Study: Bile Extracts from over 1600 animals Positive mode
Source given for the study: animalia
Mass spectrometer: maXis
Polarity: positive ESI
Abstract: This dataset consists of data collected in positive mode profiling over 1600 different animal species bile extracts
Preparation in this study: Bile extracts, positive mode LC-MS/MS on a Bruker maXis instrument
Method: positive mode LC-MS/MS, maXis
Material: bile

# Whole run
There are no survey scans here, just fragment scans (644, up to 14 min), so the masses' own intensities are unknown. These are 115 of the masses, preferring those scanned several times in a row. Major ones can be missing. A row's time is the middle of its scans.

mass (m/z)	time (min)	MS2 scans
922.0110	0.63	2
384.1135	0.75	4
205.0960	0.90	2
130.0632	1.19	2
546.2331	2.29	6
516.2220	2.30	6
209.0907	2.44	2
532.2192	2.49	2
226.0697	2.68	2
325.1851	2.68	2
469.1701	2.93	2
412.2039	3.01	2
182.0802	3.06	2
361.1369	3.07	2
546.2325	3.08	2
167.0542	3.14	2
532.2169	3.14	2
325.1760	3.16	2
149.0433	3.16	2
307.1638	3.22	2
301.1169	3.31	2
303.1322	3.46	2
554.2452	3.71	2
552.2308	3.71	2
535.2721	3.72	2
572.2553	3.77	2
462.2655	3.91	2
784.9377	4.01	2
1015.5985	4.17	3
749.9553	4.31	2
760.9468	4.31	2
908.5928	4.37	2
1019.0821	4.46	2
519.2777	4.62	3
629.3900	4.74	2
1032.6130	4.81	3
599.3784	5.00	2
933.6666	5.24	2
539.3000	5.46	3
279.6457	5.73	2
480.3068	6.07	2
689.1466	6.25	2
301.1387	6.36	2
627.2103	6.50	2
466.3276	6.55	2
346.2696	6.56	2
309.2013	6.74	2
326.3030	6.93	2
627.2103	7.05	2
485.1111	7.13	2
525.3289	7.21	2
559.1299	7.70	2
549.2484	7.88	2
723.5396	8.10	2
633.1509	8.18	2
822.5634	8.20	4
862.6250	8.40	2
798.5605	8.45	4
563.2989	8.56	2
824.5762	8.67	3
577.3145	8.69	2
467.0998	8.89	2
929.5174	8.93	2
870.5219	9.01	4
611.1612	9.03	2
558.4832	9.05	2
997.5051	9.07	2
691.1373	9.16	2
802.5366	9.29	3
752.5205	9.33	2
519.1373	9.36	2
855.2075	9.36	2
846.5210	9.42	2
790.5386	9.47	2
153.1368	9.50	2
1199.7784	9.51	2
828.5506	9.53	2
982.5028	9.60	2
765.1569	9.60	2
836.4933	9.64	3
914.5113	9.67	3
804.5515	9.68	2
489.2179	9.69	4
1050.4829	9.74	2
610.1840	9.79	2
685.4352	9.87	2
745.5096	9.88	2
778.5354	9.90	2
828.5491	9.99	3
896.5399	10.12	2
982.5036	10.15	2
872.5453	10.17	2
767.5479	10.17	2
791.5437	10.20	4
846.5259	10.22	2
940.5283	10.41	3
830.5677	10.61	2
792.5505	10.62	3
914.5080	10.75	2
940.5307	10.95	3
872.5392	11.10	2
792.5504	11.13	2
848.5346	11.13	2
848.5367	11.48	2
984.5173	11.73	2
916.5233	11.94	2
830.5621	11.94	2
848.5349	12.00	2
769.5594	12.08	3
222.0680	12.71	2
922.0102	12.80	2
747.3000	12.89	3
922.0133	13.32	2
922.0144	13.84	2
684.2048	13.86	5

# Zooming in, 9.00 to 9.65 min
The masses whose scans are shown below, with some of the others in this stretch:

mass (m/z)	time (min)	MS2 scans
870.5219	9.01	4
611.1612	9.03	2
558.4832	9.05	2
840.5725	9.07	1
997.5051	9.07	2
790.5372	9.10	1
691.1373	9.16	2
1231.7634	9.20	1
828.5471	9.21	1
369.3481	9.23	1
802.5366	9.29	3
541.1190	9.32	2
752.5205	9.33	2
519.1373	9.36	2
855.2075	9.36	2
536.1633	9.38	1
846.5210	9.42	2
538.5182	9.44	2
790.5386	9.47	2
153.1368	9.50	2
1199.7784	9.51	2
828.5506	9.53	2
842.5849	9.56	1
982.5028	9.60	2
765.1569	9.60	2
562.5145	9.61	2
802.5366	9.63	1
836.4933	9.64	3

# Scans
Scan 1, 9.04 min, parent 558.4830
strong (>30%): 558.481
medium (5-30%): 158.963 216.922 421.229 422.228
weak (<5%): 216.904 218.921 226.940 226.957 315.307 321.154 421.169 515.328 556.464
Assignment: Ion formula probably C36H64NO3+. This scan alone may not settle the call.

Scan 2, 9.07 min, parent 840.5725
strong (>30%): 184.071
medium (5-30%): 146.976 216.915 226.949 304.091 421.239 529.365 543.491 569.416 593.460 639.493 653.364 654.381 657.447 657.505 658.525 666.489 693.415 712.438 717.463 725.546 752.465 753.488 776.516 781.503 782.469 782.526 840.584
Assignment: Ion formula probably C46H83NO10P+. (p = 0.76). Class: Glycerophospholipids.
Peak assignments:
- 304.091 C12H19NO6P+
- 543.491 C33H67O5+
- 717.463 C38H70O10P+
- 776.516 C44H75NO8P+
- 782.526 C43H77NO9P+ loss of C3H6O

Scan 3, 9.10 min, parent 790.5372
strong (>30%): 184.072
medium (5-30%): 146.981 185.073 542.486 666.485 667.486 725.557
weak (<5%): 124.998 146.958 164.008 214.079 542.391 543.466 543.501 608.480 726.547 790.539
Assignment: Ion formula probably C45H77NO8P+.

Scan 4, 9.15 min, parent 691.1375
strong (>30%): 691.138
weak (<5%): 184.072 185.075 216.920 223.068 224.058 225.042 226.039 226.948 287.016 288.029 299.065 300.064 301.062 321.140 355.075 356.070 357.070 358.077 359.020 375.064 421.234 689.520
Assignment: Likely inorganic or metal-containing ion. This scan alone may not settle the call. (p = 0.78)

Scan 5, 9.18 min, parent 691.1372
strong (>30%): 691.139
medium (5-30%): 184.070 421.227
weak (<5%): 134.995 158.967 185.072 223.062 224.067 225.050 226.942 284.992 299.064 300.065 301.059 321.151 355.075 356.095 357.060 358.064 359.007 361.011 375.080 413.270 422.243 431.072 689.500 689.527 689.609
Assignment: Likely inorganic or metal-containing ion. This scan alone may not settle the call. (p = 0.77)

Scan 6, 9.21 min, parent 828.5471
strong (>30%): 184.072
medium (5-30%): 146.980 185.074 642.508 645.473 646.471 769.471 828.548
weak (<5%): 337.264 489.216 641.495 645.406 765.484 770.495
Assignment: Probably PC 40:9, C48H78NO8P, as [M+H]+. (p = 0.75).
Peak assignments:
- 769.471 C45H70O8P+ loss of C3H9N
- 828.548 C48H79NO8P+ precursor

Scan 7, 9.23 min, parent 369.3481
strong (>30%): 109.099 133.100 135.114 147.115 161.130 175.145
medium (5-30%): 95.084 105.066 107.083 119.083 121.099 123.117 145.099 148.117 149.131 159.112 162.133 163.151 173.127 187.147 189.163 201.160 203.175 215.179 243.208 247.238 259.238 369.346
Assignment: Ion C27H45+, likely [M+H-2H2O]+ of C27H48O2; structure open. (p = 0.83). Class: Steroids and steroid derivatives.
Chance of each structure for C27H48O2 [M+H-2H2O]+:
- 5-beta-cholestan-3-beta,6-beta-diol, CC(C)CCCC(C)C1CCC2C3CC(O)C4CC(O)CCC4(C)C3CCC12C: 0.13
- CC(C)CCCC(C)C1CCC2C3CCC4CC(O)CC(O)C4(C)C3CCC12C: 0.06
- 5beta-cholestane-3alpha,7alpha-diol, CC(C)CCCC(C)C1CCC2C3C(O)CC4CC(O)CCC4(C)C3CCC12C: 0.05
- 5alpha-Hydroxycholesterol, CC(C)CCCC(C)C1CCC2C3CCC4(O)CC(O)CCC4(C)C3CCC12C: 0.05
- other: 0.71
Peak assignments:
- 95.084 C7H11+
- 109.099 C8H13+
- 119.083 C9H11+
- 123.117 C9H15+
- 133.100 C10H13+
- 145.099 C11H13+
- 147.115 C11H15+
- 149.131 C11H17+
- 175.145 C13H19+
- 187.147 C14H19+
- 189.163 C14H21+
- 215.179 C16H23+
- 243.208 C18H27+
- 259.238 C19H31+
- 369.346 C27H45+ precursor

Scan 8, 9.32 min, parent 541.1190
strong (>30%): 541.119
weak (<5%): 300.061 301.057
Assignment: Likely siloxane background ion. This scan alone may not settle the call. (p = 0.93)

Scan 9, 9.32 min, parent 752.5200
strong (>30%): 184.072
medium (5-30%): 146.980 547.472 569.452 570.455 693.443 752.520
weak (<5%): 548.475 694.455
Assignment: Tentatively the lipid PC 34:5 (C42H74NO8P, [M+H]+). (p = 0.50).
Peak assignments:
- 693.443 C39H66O8P+ loss of C3H9N
- 752.520 C42H75NO8P+ precursor

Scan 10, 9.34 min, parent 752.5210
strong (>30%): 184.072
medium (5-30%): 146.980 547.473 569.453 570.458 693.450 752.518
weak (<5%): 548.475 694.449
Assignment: Tentatively the lipid PC 34:5 (C42H74NO8P, [M+H]+). (p = 0.50).
Peak assignments:
- 693.450 C39H66O8P+ loss of C3H9N
- 752.518 C42H75NO8P+ precursor

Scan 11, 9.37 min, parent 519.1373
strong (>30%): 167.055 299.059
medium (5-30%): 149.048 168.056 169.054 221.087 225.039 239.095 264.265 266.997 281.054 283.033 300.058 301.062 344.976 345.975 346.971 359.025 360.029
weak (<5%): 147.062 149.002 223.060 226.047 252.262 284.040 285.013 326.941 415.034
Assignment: Likely siloxane background ion. (p = 0.95)

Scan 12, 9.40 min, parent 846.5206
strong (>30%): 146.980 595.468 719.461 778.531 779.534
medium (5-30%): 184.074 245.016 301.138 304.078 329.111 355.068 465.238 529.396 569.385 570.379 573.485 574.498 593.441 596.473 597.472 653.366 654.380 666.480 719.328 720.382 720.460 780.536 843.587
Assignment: Ion formula probably C45H78NNaO10P+. This ion alone may not settle the call. (p = 0.60).
Peak assignments:
- 146.980 C2H5NaO4P+
- 245.016 C7H11NaO6P+
- 654.380 C36H58NNaO6P+
- 720.382 C36H60NNaO10P+

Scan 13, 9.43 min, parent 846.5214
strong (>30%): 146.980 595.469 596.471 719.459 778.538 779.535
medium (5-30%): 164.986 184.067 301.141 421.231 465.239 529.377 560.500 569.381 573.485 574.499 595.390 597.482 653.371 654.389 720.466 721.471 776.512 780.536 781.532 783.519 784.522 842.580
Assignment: Ion formula probably C45H78NNaO10P+. This ion alone may not settle the call. (p = 0.71).
Peak assignments:
- 146.980 C2H5NaO4P+
- 653.371 C33H59NaO9P+
- 781.532 C44H78O9P+ loss of CNNaO

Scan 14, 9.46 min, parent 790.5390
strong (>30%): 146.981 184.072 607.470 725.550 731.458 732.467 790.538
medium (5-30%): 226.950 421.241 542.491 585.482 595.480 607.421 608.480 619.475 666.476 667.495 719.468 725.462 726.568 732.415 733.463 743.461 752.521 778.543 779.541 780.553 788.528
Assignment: Ion formula probably C45H77NO8P+.
Peak assignments:
- 542.491 C36H64NO2+
- 585.482 C38H65O4+
- 666.476 C38H69NO6P+
- 731.458 C42H68O8P+ loss of C3H9N
- 752.521 C42H75NO8P+ loss of C3H2
- 790.538 C45H77NO8P+ precursor

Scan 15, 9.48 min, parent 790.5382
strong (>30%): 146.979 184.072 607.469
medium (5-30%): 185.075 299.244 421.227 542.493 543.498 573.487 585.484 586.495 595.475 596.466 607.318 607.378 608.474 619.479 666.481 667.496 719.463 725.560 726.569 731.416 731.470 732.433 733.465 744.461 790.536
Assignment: Ion formula probably C45H77NO8P+.
Peak assignments:
- 585.484 C38H65O4+
- 619.479 C38H68O4P+
- 666.481 C38H69NO6P+
- 719.463 C41H68O8P+ loss of C4H9N
- 790.536 C45H77NO8P+ precursor

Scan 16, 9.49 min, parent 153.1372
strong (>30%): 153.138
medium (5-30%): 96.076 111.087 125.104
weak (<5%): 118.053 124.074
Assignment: The ion is C9H17N2+. This scan alone may not settle the call.

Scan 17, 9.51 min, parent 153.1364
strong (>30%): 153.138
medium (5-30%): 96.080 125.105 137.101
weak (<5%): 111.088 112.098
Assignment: The ion is C9H17N2+.

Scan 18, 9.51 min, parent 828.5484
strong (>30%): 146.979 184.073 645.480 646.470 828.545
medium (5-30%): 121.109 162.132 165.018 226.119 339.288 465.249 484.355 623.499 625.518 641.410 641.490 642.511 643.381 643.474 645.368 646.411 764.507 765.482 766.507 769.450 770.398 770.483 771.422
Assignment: Ion formula probably C46H80NNaO8P+. (p = 0.56).
Peak assignments:
- 165.018 C8H5O4+
- 339.288 C21H39O3+
- 465.249 C27H39NaO3P+
- 646.411 C35H62NNaO6P+
- 828.545 C46H80NNaO8P+ precursor

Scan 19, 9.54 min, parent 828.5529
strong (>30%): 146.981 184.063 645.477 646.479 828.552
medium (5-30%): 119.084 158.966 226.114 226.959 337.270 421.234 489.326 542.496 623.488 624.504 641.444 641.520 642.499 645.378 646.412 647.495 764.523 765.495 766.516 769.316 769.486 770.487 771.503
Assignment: The ion is C46H80NNaO8P+. (p = 0.92). Class: Glycerophospholipids. This scan alone may not settle the call.
Peak assignments:
- 119.084 C9H11+
- 146.981 C2H5NaO4P+
- 646.412 C35H62NNaO6P+
- 828.552 C46H80NNaO8P+ precursor

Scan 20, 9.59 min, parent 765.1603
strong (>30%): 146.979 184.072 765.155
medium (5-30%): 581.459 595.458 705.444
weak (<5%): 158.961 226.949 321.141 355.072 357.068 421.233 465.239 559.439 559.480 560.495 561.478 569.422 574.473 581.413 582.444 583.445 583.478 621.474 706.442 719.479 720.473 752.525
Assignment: Likely siloxane background ion. This scan alone may not settle the call. (p = 0.93)

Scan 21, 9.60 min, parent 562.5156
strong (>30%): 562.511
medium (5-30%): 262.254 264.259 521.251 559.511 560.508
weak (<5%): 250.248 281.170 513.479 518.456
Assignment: Ion formula probably C36H68NO3+.

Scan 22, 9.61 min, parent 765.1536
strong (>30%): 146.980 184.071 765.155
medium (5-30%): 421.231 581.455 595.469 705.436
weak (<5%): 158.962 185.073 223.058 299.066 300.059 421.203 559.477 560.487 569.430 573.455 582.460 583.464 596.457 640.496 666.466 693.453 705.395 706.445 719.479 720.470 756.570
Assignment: Likely siloxane background ion. This scan alone may not settle the call. (p = 0.93)

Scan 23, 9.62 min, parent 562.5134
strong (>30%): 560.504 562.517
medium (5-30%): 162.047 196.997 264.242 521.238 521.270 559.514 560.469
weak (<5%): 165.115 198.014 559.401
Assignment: Ion formula probably C36H68NO3+. This scan alone may not settle the call.

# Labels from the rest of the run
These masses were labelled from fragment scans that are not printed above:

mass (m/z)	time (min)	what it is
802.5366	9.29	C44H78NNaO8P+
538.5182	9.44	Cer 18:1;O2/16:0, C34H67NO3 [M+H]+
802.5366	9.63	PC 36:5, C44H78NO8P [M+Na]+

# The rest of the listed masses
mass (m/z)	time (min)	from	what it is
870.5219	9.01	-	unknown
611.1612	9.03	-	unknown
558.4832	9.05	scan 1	tentatively C36H64NO3+
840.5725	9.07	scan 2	tentatively C46H83NO10P+
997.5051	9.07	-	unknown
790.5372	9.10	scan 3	tentatively C45H77NO8P+
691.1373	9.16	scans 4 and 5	probably an inorganic or metal-containing ion
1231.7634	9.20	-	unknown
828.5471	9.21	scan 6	likely PC 40:9, C48H78NO8P [M+H]+
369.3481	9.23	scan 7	probably C27H48O2 [M+H-2H2O]+
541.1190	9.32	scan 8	probably a siloxane background ion
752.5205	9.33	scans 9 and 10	tentatively PC 34:5, C42H74NO8P [M+H]+
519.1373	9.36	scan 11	probably a siloxane background ion
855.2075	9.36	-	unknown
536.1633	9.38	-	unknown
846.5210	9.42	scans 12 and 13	tentatively C45H78NNaO10P+
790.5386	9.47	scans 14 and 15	tentatively C45H77NO8P+
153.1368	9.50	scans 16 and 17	probably C9H17N2+
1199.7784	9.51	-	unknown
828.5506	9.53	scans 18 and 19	tentatively C46H80NNaO8P+
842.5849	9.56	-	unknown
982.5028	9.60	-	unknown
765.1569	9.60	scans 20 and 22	probably a siloxane background ion
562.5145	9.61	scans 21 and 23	tentatively C36H68NO3+
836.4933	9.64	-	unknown